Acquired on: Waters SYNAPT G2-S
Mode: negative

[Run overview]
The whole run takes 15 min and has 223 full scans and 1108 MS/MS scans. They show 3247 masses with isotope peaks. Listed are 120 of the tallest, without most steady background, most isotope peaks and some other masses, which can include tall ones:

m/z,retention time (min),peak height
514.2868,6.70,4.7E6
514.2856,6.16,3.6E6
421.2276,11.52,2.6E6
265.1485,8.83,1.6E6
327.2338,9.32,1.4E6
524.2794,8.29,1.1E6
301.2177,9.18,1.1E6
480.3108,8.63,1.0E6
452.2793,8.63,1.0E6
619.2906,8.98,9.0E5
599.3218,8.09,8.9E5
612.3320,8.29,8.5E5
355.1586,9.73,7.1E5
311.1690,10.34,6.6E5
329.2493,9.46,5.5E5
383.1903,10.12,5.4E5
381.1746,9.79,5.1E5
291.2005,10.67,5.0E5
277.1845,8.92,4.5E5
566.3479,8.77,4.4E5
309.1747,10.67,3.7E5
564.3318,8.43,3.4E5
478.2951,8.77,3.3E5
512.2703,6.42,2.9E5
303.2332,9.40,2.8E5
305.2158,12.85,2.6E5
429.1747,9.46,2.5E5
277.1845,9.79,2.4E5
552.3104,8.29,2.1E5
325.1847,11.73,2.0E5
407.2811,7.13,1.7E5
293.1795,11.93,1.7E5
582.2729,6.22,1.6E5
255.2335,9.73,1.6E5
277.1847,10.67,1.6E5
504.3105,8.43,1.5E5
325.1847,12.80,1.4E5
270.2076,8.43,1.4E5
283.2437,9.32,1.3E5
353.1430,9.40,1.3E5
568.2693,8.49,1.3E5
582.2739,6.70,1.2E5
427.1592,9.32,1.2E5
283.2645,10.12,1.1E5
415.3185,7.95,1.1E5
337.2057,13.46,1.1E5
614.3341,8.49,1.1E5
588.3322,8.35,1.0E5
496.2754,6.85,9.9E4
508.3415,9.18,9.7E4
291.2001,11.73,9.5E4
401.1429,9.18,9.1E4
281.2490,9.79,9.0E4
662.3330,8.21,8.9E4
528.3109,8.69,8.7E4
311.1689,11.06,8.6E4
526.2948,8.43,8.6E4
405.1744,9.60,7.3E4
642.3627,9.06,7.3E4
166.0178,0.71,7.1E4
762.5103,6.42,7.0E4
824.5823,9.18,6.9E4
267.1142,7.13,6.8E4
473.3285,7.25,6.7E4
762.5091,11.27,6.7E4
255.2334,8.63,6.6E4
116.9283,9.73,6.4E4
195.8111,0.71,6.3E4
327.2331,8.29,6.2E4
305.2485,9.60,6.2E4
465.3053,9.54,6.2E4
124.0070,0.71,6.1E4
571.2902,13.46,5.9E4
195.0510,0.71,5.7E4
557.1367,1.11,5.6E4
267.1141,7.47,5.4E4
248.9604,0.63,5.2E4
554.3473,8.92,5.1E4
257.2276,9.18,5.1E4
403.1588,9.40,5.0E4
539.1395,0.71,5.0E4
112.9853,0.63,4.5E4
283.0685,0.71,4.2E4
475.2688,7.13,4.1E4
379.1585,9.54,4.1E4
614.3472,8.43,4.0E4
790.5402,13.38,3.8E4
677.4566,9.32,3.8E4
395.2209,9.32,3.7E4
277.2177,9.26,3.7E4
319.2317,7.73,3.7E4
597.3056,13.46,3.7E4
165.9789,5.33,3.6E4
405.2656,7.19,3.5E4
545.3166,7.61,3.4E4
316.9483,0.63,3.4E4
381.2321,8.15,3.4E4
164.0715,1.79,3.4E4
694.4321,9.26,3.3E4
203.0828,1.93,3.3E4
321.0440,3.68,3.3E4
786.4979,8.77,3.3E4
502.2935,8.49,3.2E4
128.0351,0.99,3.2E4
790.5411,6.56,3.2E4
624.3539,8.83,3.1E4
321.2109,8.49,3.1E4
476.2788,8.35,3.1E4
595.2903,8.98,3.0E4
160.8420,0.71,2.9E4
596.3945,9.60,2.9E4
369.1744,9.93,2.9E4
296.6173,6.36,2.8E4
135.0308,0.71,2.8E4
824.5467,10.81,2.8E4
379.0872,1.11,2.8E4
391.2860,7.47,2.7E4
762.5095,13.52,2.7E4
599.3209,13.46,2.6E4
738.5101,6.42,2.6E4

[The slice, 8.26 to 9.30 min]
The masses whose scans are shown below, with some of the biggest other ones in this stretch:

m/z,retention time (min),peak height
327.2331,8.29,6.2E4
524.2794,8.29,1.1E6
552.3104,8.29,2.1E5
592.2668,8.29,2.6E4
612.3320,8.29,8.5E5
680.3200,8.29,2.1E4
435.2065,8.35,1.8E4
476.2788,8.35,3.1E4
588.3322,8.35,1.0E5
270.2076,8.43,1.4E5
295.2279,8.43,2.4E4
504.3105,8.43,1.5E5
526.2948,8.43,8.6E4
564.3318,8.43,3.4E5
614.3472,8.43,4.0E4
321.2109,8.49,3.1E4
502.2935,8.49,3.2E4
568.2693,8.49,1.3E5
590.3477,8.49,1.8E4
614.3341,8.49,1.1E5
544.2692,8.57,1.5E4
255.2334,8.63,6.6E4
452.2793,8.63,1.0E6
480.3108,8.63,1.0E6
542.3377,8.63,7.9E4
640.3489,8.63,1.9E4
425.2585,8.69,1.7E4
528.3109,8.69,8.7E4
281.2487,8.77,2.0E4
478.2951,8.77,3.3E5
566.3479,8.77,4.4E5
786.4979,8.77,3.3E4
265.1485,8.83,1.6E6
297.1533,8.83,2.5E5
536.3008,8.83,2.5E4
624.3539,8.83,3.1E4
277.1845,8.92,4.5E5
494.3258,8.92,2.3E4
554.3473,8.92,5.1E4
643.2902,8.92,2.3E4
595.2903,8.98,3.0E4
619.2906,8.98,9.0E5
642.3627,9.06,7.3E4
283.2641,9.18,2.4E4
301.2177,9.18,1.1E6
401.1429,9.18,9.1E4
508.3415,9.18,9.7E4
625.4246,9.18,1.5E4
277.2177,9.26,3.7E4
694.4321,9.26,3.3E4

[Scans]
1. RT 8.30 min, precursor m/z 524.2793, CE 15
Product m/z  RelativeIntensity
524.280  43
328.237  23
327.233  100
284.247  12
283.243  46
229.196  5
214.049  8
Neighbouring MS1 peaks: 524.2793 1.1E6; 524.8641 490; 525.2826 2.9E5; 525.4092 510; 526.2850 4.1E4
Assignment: LPE 22:6, C27H44NO7P, [M-H]-; lysophosphatidylethanolamine by its class-specific fragments.

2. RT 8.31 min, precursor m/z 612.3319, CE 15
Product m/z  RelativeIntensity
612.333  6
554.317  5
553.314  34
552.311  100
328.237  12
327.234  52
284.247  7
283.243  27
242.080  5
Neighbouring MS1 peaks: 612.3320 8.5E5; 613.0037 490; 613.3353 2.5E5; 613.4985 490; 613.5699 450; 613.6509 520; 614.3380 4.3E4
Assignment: Lipid: LPC 22:6 (C30H50NO7P, [M+HCOO]-).

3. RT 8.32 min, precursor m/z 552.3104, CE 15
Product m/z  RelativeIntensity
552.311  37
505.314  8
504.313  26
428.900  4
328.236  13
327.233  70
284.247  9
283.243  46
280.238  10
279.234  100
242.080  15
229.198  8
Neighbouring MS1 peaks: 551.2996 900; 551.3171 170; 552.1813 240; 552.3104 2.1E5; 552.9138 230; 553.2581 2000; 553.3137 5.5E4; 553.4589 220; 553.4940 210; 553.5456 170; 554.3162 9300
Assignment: Appears at about the same time as scan 2, which has this ion among its fragments, so it may be a piece broken off in the ion source. From this scan alone: Probably LPE 24:6, C29H48NO7P, as [M-H]-. (p = 0.76)

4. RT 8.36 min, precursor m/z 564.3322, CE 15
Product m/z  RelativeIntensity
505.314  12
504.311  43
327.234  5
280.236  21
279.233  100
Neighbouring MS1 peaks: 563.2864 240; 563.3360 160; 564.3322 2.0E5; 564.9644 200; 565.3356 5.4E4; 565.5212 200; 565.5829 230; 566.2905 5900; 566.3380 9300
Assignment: Peaks explained: 504.311 C25H47NO7P-, 279.233 C18H31O2-. [M+HCOO]- of LPC 18:2, C26H50NO7P (rule-based lipid annotation).

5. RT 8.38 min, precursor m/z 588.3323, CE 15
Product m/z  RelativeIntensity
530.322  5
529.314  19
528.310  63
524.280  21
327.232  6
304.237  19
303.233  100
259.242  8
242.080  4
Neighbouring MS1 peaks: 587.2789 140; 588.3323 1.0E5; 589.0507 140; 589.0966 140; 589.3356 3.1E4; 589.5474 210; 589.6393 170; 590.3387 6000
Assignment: [M+HCOO]- of LPC 20:4, C28H50NO7P (rule-based lipid annotation).

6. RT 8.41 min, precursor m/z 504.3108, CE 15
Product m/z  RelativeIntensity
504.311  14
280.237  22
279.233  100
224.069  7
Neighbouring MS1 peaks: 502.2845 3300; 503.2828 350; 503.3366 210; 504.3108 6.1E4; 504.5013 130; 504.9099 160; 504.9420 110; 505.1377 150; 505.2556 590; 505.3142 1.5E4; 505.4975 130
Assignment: Comes out with scan 4, which has this ion among its fragments, so it may be a piece broken off in the ion source. Without that clue: Assigned product ions: 279.233 C18H31O2-, 224.069 C7H15NO5P-. Likely formula C25H48NO7P ([M-H]-, ion C25H47NO7P-). (p = 0.98).
Candidates for C25H48NO7P [M-H]-, with the chance of each:
- 13% CCCCCC=CCC=CCCCCCCCC(=O)OCC(O)COP(=O)(O)OCCN(C)C (in silico)
- 13% CCCCCC=CCC=CCCCCCCCC(=O)OC(CO)COP(=O)(O)OCCN(C)C
- 74% none of these

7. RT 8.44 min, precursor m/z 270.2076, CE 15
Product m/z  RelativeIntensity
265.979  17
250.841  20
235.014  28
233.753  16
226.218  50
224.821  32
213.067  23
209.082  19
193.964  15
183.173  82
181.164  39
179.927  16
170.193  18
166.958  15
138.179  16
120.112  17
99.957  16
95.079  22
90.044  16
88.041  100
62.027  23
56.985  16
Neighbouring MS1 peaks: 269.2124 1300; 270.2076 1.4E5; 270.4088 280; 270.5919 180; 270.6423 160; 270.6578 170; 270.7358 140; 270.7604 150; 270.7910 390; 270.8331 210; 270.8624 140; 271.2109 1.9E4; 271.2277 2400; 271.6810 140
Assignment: Peaks explained: 226.218 C14H28NO-, 88.041 C3H6NO2-. Likely formula C15H29NO3 ([M-H]-, ion C15H28NO3-). Much of the strong signal is not assigned to this ion.

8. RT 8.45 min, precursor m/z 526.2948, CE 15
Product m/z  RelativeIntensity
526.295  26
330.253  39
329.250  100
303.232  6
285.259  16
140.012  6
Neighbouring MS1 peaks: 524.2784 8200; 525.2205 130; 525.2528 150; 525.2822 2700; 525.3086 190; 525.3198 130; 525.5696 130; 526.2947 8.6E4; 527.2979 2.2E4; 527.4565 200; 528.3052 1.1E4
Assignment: Likely formula C25H48NO7P ([M+Na-2H]-, ion C25H46NNaO7P-). This ion alone may not settle the call. (p = 0.86)

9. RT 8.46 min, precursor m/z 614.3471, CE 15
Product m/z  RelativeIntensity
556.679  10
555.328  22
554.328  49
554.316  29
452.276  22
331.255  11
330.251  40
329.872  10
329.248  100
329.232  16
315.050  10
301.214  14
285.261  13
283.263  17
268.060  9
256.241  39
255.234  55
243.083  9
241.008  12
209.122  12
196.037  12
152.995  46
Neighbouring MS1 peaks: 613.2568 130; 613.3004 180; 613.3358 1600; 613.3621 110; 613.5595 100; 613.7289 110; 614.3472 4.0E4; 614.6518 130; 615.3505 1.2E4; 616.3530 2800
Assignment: Fragments: 329.248 C22H33O2-, 329.232 C18H33O5-, 283.263 C18H35O2-, 268.060 C8H15NO7P-, 255.234 C16H31O2-, 196.037 C5H11NO5P-. Fragments are those of a lysophosphatidylcholine. Mass fits LPC 22:5, C30H52NO7P, as [M+HCOO]-.

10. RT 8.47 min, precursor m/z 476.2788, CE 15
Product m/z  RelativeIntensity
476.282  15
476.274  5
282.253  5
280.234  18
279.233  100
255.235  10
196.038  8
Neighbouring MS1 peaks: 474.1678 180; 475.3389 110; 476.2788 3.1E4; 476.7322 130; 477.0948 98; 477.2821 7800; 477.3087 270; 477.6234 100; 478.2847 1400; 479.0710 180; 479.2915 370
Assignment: Fragments are those of a lysophosphatidylethanolamine. Mass fits LPE 18:2, C23H44NO7P, as [M-H]-.

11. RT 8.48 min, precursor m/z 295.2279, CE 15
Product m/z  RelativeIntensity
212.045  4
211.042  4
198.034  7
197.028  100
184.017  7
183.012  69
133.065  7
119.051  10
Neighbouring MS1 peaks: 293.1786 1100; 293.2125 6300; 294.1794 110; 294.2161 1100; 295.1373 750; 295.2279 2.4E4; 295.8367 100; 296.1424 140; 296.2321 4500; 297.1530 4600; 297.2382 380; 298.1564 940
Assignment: Best ion formula, uncertain: C18H31O3-. A better scan would help confirm this. Much of the strong signal is not assigned to this ion.

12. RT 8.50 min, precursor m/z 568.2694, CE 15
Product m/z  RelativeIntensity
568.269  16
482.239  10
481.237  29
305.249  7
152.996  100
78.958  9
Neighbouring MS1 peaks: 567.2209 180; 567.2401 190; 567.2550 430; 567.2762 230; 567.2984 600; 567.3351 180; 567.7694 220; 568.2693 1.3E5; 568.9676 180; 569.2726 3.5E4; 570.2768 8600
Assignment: Assigned product ions: 481.237 C25H38O7P-, 152.996 C3H6O5P-. C28H44NO9P, [M-H]-: LPS 22:6 or an isomer (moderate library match).

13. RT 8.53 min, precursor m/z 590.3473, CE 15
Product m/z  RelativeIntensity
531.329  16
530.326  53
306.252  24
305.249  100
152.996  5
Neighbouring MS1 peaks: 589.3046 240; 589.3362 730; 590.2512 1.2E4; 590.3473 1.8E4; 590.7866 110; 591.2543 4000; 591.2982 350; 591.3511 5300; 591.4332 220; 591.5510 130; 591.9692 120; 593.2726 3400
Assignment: LPC 20:3, C28H52NO7P, [M+HCOO]-; lysophosphatidylcholine by its class-specific fragments.

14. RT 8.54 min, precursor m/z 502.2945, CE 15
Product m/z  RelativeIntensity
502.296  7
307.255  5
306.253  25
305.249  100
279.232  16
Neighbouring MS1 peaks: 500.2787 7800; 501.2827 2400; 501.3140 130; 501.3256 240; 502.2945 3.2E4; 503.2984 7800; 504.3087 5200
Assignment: Lipid: LPE 20:3 (C25H46NO7P, [M-H]-).

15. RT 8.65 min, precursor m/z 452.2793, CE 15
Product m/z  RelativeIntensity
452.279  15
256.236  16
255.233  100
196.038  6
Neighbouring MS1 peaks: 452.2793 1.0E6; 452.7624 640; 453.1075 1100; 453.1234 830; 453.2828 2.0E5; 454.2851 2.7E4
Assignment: Assigned product ions: 255.233 C16H31O2-, 196.038 C5H11NO5P-. Fragments are those of a lysophosphatidylethanolamine. Mass fits LPE 16:0, C21H44NO7P, as [M-H]-.

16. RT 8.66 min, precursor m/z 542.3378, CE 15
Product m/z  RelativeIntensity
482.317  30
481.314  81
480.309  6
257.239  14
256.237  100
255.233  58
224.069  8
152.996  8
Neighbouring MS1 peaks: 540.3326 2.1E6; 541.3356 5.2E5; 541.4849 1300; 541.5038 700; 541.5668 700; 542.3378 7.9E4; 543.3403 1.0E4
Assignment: Ion formula C25H51NO9P-; adduct and structure open. The selected precursor is its M+2 isotope peak.

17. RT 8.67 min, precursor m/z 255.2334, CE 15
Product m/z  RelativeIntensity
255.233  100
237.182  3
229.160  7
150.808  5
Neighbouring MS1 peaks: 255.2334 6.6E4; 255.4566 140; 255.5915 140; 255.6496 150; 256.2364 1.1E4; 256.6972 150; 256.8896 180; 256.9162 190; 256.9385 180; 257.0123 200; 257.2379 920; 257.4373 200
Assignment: Comes out with scan 15, which has this ion among its fragments, so it may be a piece formed before the scan. Without that clue: Ion formula C16H31O2-; adduct and structure open. Possibly formed in the source.

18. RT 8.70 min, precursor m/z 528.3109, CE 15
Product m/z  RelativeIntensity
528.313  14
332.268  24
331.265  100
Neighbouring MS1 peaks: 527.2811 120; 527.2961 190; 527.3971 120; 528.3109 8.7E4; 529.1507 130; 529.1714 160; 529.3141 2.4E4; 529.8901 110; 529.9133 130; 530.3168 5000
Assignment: Lipid: LPE 22:4 (C27H48NO7P, [M-H]-).

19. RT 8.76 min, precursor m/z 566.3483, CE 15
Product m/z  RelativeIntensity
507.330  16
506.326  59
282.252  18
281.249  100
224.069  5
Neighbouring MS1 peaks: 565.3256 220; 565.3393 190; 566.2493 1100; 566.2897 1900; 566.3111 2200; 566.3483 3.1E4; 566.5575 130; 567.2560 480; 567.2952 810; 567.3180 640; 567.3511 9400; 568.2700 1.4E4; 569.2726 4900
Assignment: Fragment formulas: 506.326 C25H49NO7P-, 281.249 C18H33O2-, 224.069 C7H15NO5P-. lysophosphatidylcholine; LPC 18:1; C26H52NO7P; [M+HCOO]-.

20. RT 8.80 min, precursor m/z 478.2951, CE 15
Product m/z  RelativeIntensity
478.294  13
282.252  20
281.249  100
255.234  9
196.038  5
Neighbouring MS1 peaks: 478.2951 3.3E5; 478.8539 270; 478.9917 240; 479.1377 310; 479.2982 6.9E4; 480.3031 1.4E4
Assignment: [M-H]- of LPE 18:1, C23H46NO7P (rule-based lipid annotation). Double-bond position and branching are not determined.

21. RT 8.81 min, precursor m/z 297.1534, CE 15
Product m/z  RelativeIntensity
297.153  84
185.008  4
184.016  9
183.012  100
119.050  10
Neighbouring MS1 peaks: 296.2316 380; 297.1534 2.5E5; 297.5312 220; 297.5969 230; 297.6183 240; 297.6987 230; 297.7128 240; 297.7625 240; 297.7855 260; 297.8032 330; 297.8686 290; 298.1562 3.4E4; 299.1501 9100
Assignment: Fragment formulas: 183.012 C8H7O3S-, 119.050 C8H7O-. Likely formula C16H26O3S ([M-H]-, ion C16H25O3S-). (p = 0.99).
Candidates for C16H26O3S [M-H]-, with the chance of each:
- 19% 4-decan-3-ylbenzenesulfonic acid, CCCCCCCC(CC)c1ccc(S(=O)(=O)O)cc1
- 7% 4-decan-2-ylbenzenesulfonic acid, CCCCCCCCC(C)c1ccc(S(=O)(=O)O)cc1
- 5% 4-decylbenzenesulfonic acid, CCCCCCCCCCc1ccc(S(=O)(=O)O)cc1
- 4% 4-decan-5-ylbenzenesulfonic acid, CCCCCC(CCCC)c1ccc(S(=O)(=O)O)cc1
- 4% C10-LAS, CCCCCCC(CCC)c1ccc(S(=O)(=O)O)cc1
- 61% none of these

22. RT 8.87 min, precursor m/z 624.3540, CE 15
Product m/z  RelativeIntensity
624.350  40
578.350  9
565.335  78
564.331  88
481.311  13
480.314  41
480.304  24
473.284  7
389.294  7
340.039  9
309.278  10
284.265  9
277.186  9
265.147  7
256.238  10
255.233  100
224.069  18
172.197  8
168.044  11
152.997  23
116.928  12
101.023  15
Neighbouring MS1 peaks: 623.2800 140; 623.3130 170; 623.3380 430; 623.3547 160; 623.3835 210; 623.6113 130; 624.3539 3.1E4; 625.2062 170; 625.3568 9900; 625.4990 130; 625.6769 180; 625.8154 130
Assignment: Losses from the precursor: C2H4O2 to 564.331.

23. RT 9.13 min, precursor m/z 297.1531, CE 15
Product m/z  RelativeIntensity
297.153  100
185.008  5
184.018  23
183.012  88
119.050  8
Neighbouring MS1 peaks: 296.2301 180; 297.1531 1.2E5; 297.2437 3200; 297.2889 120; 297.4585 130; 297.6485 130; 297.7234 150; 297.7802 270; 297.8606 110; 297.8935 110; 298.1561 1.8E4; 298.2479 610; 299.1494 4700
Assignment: Likely formula C16H26O3S ([M-H]-, ion C16H25O3S-). (p = 0.99). Likely class: Benzene and substituted derivatives.
Candidates for C16H26O3S [M-H]-, with the chance of each:
- 13% 4-decan-5-ylbenzenesulfonic acid, CCCCCC(CCCC)c1ccc(S(=O)(=O)O)cc1
- 4% 4-decan-3-ylbenzenesulfonic acid, CCCCCCCC(CC)c1ccc(S(=O)(=O)O)cc1
- 4% C10-LAS, CCCCCCC(CCC)c1ccc(S(=O)(=O)O)cc1
- 79% none of these

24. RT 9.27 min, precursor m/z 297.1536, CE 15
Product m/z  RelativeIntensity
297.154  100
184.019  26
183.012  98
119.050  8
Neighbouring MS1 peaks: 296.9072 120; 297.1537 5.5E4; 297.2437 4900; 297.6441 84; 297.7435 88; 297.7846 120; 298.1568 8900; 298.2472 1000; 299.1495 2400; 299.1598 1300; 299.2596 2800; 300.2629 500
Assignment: Likely formula C16H26O3S ([M-H]-, ion C16H25O3S-). (p = 0.92). Likely class: Benzene and substituted derivatives. A better scan would help confirm this.
Candidates for C16H26O3S [M-H]-, with the chance of each:
- 12% 4-decan-5-ylbenzenesulfonic acid, CCCCCC(CCCC)c1ccc(S(=O)(=O)O)cc1
- 4% 4-decan-3-ylbenzenesulfonic acid, CCCCCCCC(CC)c1ccc(S(=O)(=O)O)cc1
- 3% C10-LAS, CCCCCCC(CCC)c1ccc(S(=O)(=O)O)cc1
- 81% none of these

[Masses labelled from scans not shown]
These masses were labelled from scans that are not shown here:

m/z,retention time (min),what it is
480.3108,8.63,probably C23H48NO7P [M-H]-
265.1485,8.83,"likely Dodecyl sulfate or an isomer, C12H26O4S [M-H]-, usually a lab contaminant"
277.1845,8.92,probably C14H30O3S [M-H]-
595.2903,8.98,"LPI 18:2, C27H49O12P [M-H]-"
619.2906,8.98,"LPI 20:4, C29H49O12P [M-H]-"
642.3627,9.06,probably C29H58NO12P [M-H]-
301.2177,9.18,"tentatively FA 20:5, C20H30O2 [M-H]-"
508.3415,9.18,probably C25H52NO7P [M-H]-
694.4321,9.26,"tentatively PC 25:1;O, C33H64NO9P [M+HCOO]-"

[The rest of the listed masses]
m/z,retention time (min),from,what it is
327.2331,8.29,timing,probably an in-source fragment of the molecule that gives 524.2794 (LPE 22:6)
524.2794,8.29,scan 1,"LPE 22:6, C27H44NO7P [M-H]-"
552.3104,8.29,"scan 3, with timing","likely LPE 24:6, C29H48NO7P [M-H]-, though it may just be an in-source fragment of the molecule that gives 612.3320 (LPC 22:6)"
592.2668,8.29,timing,probably [M-H+HCOONa]- of the molecule that gives 524.2794 (LPE 22:6)
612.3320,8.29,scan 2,"LPC 22:6, C30H50NO7P [M+HCOO]-"
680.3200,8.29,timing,probably [M+HCOO+HCOONa]- of the molecule that gives 612.3320 (LPC 22:6)
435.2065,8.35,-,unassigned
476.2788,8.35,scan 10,"LPE 18:2, C23H44NO7P [M-H]-"
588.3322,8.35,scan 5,"LPC 20:4, C28H50NO7P [M+HCOO]-"
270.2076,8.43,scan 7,probably C15H29NO3 [M-H]- (the spectrum may be mixed)
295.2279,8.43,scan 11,tentatively C18H31O3- (the spectrum may be mixed)
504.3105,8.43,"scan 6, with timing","C25H47NO7P-, probably an in-source fragment of the molecule that gives 564.3318 (LPC 18:2)"
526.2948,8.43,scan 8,probably C25H48NO7P [M+Na-2H]-
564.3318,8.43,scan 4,"LPC 18:2, C26H50NO7P [M+HCOO]-"
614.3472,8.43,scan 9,"LPC 22:5, C30H52NO7P [M+HCOO]-"
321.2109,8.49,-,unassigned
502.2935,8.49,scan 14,"LPE 20:3, C25H46NO7P [M-H]-"
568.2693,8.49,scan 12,"tentatively LPS 22:6 or an isomer, C28H44NO9P [M-H]-"
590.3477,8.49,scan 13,"LPC 20:3, C28H52NO7P [M+HCOO]-"
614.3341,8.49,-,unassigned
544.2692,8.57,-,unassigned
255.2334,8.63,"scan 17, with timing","C16H31O2-, probably an in-source fragment of the molecule that gives 452.2793 (LPE 16:0)"
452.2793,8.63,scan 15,"LPE 16:0, C21H44NO7P [M-H]-"
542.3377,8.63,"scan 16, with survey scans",probably an isotope peak of 540.3326
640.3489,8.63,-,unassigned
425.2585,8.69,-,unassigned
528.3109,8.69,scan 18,"LPE 22:4, C27H48NO7P [M-H]-"
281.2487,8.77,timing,probably an in-source fragment of the molecule that gives 566.3479 (LPC 18:1)
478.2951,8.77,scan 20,"LPE 18:1, C23H46NO7P [M-H]-"
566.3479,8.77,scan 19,"LPC 18:1, C26H52NO7P [M+HCOO]-"
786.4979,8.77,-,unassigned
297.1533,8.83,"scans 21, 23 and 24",probably C16H26O3S [M-H]-
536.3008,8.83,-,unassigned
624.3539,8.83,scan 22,unassigned
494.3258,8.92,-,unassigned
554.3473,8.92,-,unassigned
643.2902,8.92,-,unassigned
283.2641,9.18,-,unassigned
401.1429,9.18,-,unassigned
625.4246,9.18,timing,probably [2M+Na-2H]- of the molecule that gives 301.2177 (tentatively FA 20:5)
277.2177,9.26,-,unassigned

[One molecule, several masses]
- At 8.29 min, 3 masses probably come from one molecule, LPE 22:6 (C27H44NO7P): 524.2794 [M-H]-, 592.2668 [M-H+HCOONa]- and 327.2331 fragment.
- At 8.29 min, 2 masses probably come from one molecule, LPC 22:6 (C30H50NO7P): 612.3320 [M+HCOO]- and 680.3200 [M+HCOO+HCOONa]-.
- At 8.43 min, 2 masses probably come from one molecule, LPC 18:2 (C26H50NO7P): 564.3318 [M+HCOO]- and 504.3105 fragment.
- At 8.63 min, 2 masses probably come from one molecule, LPE 16:0 (C21H44NO7P): 452.2793 [M-H]- and 255.2334 fragment.
- At 8.77 min, 2 masses probably come from one molecule, LPC 18:1 (C26H52NO7P): 566.3479 [M+HCOO]- and 281.2487 fragment.
- At 9.18 min, 2 masses probably come from one molecule, tentatively FA 20:5 (C20H30O2): 301.2177 [M-H]- and 625.4246 [2M+Na-2H]-.